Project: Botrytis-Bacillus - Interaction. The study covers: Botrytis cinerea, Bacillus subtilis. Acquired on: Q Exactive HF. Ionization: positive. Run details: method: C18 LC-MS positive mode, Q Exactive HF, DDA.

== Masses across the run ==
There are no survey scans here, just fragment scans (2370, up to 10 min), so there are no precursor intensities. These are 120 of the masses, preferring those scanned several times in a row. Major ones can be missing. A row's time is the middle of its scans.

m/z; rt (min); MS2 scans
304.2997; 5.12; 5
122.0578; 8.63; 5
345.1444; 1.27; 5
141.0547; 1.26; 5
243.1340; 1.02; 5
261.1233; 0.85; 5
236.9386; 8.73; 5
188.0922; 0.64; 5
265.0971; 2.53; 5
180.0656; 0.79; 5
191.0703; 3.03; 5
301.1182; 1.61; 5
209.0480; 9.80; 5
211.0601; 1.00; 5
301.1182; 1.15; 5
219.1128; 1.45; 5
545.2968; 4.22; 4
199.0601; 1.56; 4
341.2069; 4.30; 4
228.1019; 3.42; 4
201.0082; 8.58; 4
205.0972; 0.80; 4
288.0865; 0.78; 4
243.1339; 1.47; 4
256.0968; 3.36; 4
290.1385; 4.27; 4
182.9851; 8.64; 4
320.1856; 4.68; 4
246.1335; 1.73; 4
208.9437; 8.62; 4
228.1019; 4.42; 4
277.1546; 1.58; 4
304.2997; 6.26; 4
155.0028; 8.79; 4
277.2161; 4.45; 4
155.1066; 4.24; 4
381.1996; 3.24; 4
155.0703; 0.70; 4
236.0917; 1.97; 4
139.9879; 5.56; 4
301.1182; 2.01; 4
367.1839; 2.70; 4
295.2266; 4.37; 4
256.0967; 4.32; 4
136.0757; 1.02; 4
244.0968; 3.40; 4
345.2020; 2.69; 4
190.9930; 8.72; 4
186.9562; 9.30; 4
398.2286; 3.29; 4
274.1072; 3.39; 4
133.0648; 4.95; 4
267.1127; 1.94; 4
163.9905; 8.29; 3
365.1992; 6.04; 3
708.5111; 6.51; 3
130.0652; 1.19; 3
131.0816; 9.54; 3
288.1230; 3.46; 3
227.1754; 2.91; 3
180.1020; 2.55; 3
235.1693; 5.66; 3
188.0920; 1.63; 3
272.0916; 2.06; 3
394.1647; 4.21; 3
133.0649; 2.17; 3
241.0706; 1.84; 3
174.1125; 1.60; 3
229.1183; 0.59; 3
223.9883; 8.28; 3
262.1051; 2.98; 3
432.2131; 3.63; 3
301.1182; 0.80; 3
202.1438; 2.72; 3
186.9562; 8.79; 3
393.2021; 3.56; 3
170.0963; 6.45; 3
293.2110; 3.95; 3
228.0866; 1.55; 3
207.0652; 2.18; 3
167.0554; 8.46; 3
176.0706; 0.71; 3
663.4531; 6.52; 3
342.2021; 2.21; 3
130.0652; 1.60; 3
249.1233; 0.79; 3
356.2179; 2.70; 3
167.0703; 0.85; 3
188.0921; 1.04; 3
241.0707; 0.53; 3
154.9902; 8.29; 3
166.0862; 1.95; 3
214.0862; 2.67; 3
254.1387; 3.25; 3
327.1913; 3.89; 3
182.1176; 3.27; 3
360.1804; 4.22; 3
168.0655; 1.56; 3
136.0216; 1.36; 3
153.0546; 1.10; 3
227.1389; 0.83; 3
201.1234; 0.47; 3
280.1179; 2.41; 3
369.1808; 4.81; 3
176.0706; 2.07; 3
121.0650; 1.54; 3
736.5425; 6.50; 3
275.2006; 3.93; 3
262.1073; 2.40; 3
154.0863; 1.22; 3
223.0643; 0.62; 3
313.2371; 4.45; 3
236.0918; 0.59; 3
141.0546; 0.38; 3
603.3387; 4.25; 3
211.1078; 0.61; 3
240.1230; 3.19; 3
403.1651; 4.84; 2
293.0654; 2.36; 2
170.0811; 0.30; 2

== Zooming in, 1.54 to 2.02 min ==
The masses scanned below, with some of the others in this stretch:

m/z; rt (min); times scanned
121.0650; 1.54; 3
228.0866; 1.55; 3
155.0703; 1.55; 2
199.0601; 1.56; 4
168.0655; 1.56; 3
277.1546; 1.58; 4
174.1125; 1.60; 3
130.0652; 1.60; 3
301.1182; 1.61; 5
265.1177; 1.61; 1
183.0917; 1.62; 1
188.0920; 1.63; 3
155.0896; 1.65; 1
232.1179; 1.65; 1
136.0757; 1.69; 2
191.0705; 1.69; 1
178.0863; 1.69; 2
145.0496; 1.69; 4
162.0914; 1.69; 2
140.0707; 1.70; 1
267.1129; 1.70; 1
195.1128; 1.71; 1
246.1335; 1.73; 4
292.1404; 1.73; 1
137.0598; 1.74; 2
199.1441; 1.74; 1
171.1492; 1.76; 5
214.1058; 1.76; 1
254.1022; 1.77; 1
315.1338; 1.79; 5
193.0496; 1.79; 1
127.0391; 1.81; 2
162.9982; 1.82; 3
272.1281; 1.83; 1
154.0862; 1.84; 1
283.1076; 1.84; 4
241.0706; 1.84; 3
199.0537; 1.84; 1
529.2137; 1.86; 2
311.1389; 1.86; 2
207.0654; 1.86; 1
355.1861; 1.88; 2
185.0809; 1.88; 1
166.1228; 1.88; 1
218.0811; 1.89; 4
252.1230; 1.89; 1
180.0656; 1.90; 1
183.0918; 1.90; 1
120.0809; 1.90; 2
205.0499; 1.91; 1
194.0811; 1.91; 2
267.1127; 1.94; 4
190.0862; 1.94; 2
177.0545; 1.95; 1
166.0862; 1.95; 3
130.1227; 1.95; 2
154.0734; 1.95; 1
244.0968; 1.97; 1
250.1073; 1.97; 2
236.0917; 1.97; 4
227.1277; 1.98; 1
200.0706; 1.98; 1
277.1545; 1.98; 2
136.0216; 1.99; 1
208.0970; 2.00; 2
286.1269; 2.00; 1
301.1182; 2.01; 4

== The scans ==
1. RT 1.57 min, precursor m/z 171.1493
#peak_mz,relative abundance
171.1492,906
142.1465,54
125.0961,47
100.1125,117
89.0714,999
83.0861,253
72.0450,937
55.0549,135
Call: Likely formula C9H18N2O ([M+H]+, ion C9H19N2O+).
Chance of each structure for C9H18N2O [M+H]+:
3-Cyclohexyl-1,1-dimethylurea, CN(C)C(=O)NC1CCCCC1, p=28%
something else, p=72%

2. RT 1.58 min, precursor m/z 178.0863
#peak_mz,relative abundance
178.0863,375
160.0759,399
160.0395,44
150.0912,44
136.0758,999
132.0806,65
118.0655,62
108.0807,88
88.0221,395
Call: Assigned product ions: 160.0759 C10H10NO+, 136.0758 C8H10NO+, 108.0807 C7H10N+. Likely formula C10H11NO2 ([M+H]+, ion C10H12NO2+).

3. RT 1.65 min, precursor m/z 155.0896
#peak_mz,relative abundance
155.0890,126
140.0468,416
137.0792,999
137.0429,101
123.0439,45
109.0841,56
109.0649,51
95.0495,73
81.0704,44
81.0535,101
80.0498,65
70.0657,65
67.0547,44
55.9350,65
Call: Composition C8H12NO2+; not identified further. What was isolated is the M+1 isotope of that ion.

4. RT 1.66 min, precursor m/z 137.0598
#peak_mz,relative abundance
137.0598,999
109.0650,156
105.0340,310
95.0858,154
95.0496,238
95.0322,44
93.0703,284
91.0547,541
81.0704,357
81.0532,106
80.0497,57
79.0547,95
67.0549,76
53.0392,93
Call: Composition C8H9O2+; not identified further. Likely class: Benzene and substituted derivatives.

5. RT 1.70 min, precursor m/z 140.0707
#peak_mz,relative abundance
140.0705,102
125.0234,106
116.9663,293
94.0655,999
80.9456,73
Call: Likely formula C7H9NO2 ([M+H]+, ion C7H10NO2+).
Chance of each structure for C7H9NO2 [M+H]+:
2-pyrrol-1-ylpropanoic acid, CC(C(=O)O)n1cccc1, p=12%
something else, p=88%

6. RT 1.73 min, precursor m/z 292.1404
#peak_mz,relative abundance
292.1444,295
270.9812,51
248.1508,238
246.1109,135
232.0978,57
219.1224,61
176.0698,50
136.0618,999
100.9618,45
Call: Likely formula C13H17N5O3 ([M+H]+, ion C13H18N5O3+).

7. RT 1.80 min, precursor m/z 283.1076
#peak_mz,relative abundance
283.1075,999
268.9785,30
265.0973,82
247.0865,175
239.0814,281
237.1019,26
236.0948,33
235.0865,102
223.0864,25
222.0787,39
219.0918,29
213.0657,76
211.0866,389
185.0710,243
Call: Assigned product ions: 239.0814 C14H11N2O2+, 211.0866 C13H11N2O+, 185.0710 C11H9N2O+. Composition C16H15N2O3+; not identified further.

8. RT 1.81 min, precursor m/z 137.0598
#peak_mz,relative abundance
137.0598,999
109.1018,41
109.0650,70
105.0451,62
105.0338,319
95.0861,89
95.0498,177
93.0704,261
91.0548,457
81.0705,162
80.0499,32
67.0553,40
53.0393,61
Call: Composition C8H9O2+; not identified further. Likely class: Benzene and substituted derivatives.

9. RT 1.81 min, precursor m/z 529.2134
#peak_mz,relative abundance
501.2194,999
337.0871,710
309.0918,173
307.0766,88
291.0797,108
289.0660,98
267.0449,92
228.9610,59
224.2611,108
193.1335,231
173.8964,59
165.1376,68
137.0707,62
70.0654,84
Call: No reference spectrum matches. No confident formula. Neutral losses: CO to 501.2194. By mass alone: 70.0654 C4H8N+.

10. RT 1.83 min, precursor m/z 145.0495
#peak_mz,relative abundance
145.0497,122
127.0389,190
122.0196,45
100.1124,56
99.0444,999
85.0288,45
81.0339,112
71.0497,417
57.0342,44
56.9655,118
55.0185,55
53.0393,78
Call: Composition C6H9O4+; not identified further. May be an in-source fragment.

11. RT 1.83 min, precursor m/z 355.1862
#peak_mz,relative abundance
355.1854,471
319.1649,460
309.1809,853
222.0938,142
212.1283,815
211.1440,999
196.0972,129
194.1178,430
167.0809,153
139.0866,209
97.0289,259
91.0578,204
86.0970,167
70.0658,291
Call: Fragment formulas: 309.1809 C16H25N2O4+, 212.1283 C11H18NO3+, 211.1440 C11H19N2O2+, 194.1178 C11H16NO2+. Likely formula C17H26N2O6 ([M+H]+, ion C17H27N2O6+).
Chance of each structure for C17H26N2O6 [M+H]+:
CC(C)CC1C(=O)N2CCCC2C2(O)OC(C(=O)O)(C(C)C)C(=O)N12, p=48%
something else, p=52%

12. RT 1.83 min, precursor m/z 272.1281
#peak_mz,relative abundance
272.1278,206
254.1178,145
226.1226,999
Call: Fragment formulas: 254.1178 C16H16NO2+, 226.1226 C15H16NO+. Likely formula C16H17NO3 ([M+H]+, ion C16H18NO3+).
Chance of each structure for C16H17NO3 [M+H]+:
2-[1-ethyl-6-(4-methylphenyl)-2-oxo-3-pyridinyl]acetic acid, CCn1c(-c2ccc(C)cc2)ccc(CC(=O)O)c1=O, p=7%
O=C(O)C1(c2ccc3[nH]c4c(c3c2)COCC4)CCC1, p=3%
something else, p=90%

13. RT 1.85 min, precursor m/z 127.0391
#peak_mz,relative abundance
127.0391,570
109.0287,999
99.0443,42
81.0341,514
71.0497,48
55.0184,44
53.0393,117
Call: Composition C6H7O3+; not identified further.

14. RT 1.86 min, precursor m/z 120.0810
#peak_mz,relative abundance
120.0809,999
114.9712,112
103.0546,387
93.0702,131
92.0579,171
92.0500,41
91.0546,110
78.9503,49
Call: Fragments: 103.0546 C8H7+, 93.0702 C7H9+. Composition C8H10N+; not identified further.

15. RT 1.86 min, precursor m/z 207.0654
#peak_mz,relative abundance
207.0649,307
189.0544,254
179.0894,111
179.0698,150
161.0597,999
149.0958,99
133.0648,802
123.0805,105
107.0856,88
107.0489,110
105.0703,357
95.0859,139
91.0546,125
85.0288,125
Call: Composition C11H11O4+; not identified further.

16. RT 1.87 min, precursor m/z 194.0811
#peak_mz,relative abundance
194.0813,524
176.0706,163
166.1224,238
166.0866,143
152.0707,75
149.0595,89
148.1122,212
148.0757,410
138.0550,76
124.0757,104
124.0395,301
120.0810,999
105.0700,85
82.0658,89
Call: Likely formula C10H11NO3 ([M+H]+, ion C10H12NO3+).
Chance of each structure for C10H11NO3 [M+H]+:
N-Formyl-phenylalanine, O=CNC(Cc1ccccc1)C(=O)O, p=27%
something else, p=73%

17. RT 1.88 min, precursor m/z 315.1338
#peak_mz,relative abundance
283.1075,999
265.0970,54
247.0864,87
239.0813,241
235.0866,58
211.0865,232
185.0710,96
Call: Likely formula C17H18N2O4 ([M+H]+, ion C17H19N2O4+). Likely class: Harmala alkaloids.
Chance of each structure for C17H18N2O4 [M+H]+:
COC(CC(=O)c1nccc2c1[nH]c1ccccc12)C(O)CO (in silico), p=18%
something else, p=82%

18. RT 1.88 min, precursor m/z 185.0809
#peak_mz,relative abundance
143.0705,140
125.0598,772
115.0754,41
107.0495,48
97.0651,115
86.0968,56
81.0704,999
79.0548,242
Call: Likely formula C9H12O4 ([M+H]+, ion C9H13O4+).
Chance of each structure for C9H12O4 [M+H]+:
COC(=O)C1CCC2CC1C(=O)O2, p=7%
methyl 2-oxo-2-(2-oxocyclohexyl)acetate, COC(=O)C(=O)C1CCCCC1=O, p=4%
(3-oxo-2-oxabicyclo[2.2.2]octan-6-yl) acetate, CC(=O)OC1CC2CCC1OC2=O, p=4%
(7-oxo-6-oxabicyclo[3.2.1]octan-4-yl) acetate, CC(=O)OC1CCC2CC1OC2=O, p=4%
something else, p=81%

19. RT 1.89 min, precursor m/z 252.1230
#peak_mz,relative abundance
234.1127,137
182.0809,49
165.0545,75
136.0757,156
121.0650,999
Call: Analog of 3-hydroxypentanoyl tyramine (CCC(O)CC(=O)NCCc1ccc(O)cc1); mass difference +13.9793, +O -H2. Likely C13H17NO4, observed as [M+H]+. The scaffold is a hypothesis.

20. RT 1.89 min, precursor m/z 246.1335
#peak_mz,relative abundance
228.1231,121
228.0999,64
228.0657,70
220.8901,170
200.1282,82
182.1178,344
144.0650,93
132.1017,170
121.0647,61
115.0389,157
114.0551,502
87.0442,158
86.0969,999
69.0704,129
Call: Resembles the [M+H]+ spectrum of 2-(3-carboxypropanoylamino)-3-methylpentanoic acid (CCC(C)C(NC(=O)CCC(=O)O)C(=O)O, m/z 232.1179); the precursor differs by +CH2. That gives C11H19NO5 ([M+H]+). Suggests one more CH2 (methylated form or homolog). The scaffold is a hypothesis.

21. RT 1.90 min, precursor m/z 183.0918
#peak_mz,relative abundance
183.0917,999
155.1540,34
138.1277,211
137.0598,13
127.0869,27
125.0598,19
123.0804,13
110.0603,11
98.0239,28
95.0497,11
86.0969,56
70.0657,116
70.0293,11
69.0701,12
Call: Tentative composition C12H11N2+. May be an in-source fragment.

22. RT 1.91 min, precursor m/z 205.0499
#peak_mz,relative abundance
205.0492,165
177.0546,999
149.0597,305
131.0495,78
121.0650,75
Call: Composition C11H9O4+; not identified further.
Chance of each structure for C11H8O4 [M+H]+:
6-hydroxy-4-methyl-2-oxochromene-8-carbaldehyde, Cc1cc(=O)oc2c(C=O)cc(O)cc12, p=11%
something else, p=89%

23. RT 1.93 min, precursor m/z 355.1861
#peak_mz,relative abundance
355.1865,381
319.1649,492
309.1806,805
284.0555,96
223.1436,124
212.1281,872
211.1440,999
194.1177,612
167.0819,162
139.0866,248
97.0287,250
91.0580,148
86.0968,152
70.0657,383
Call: Fragments: 212.1281 C11H18NO3+, 211.1440 C11H19N2O2+. Likely formula C17H26N2O6 ([M+H]+, ion C17H27N2O6+).
Chance of each structure for C17H26N2O6 [M+H]+:
CC(C)CC1C(=O)N2CCCC2C2(O)OC(C(=O)O)(C(C)C)C(=O)N12, p=26%
something else, p=74%

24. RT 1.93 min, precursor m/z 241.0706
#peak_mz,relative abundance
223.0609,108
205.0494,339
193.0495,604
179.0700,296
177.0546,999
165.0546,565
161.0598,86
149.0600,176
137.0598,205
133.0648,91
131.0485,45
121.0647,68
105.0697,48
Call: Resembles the [M+H]+ spectrum of Asperochrin F (CC1OC(=O)c2c(ccc(O)c2O)C1O, m/z 211.0601); the precursor differs by +CH2O. Formula C11H12O6, [M+H]+. The link is tentative.

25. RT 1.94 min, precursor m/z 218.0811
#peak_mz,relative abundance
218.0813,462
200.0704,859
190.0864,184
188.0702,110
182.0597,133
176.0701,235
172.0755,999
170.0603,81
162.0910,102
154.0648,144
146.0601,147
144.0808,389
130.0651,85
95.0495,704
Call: Fragment formulas: 200.0704 C12H10NO2+, 172.0755 C11H10NO+, 144.0808 C10H10N+, 95.0495 C6H7O+. Composition C12H12NO3+; not identified further.

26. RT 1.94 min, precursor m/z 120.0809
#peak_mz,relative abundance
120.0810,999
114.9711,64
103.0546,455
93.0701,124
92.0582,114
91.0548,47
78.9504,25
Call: Peaks explained: 103.0546 C8H7+, 93.0701 C7H9+. Composition C8H10N+; not identified further.

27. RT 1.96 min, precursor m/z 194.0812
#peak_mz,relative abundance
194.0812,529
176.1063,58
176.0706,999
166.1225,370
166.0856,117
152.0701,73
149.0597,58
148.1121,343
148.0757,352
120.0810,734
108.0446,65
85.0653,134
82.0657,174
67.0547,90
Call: Assigned ions: 176.0706 C10H10NO2+, 148.0757 C9H10NO+, 120.0810 C8H10N+. Likely formula C10H11NO3 ([M+H]+, ion C10H12NO3+).
Chance of each structure for C10H11NO3 [M+H]+:
N-Formyl-phenylalanine, O=CNC(Cc1ccccc1)C(=O)O, p=14%
something else, p=86%

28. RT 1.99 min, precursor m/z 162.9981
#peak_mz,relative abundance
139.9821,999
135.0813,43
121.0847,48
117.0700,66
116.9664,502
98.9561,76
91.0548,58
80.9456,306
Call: Likely inorganic or metal-containing ion.

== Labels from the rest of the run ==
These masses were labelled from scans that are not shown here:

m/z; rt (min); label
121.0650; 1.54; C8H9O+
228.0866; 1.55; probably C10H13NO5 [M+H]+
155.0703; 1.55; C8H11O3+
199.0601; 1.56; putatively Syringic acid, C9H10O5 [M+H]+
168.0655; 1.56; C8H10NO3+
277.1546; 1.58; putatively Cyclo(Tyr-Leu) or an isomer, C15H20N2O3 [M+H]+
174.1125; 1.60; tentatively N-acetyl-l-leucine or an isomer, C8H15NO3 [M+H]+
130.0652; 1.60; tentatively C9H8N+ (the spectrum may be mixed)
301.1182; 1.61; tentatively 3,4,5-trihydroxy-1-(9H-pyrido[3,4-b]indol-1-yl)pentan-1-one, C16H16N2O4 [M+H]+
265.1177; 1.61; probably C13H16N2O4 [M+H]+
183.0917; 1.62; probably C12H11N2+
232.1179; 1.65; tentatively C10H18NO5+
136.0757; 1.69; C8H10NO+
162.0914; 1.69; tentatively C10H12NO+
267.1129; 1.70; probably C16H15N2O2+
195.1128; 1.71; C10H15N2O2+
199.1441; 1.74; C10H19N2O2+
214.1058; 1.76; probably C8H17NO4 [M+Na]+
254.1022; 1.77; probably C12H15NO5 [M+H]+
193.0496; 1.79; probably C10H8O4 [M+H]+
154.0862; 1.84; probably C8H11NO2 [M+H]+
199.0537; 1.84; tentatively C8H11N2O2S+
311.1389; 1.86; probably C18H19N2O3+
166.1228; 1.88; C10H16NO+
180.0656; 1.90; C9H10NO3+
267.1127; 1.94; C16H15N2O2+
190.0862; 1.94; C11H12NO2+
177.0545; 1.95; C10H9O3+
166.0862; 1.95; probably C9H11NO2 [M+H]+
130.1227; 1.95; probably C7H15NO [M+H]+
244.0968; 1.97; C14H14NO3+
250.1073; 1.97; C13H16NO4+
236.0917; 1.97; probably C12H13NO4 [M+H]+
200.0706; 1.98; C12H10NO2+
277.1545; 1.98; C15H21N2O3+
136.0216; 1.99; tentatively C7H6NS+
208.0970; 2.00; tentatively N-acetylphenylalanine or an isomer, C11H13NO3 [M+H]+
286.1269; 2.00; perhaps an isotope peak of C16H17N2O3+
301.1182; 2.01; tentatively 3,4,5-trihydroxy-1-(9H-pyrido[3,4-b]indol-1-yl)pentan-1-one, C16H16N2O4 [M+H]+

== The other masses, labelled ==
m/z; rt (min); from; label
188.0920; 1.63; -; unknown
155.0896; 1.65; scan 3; perhaps an isotope peak of C8H12NO2+
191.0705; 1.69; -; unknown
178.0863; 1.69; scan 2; probably C10H11NO2 [M+H]+
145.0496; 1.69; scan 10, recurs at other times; C6H9O4+ (perhaps background, or a peak's tail)
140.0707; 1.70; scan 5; probably C7H9NO2 [M+H]+
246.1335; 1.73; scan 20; probably C11H19NO5 [M+H]+
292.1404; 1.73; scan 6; probably C13H17N5O3 [M+H]+
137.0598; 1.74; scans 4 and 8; C8H9O2+
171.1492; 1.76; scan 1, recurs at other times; probably C9H18N2O [M+H]+ (perhaps background, or a peak's tail)
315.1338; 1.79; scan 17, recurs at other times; probably C17H18N2O4 [M+H]+ (perhaps background, or a peak's tail)
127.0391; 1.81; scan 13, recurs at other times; C6H7O3+ (perhaps background, or a peak's tail)
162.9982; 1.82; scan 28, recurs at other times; probably an inorganic or metal-containing ion (perhaps background, or a peak's tail)
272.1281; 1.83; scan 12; probably C16H17NO3 [M+H]+
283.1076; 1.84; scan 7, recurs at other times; C16H15N2O3+ (perhaps background, or a peak's tail)
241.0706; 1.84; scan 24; probably C11H12O6 [M+H]+
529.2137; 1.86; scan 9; unknown
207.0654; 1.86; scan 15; C11H11O4+
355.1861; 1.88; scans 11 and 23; probably C17H26N2O6 [M+H]+
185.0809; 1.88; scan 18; probably C9H12O4 [M+H]+
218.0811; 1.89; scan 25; C12H12NO3+
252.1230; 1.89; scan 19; probably C13H17NO4 [M+H]+
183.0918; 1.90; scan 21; tentatively C12H11N2+
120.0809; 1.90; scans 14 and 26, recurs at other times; C8H10N+ (perhaps background, or a peak's tail)
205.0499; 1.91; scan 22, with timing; probably [M+H-2H2O]+ of the molecule that gives 241.0706 (C11H12O6)
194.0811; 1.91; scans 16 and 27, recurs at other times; probably C10H11NO3 [M+H]+ (perhaps background, or a peak's tail)
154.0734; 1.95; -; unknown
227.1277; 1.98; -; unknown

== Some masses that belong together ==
- At 1.84 min, 2 masses probably come from one molecule, C11H12O6: 241.0706 [M+H]+ and 205.0499 [M+H-2H2O]+.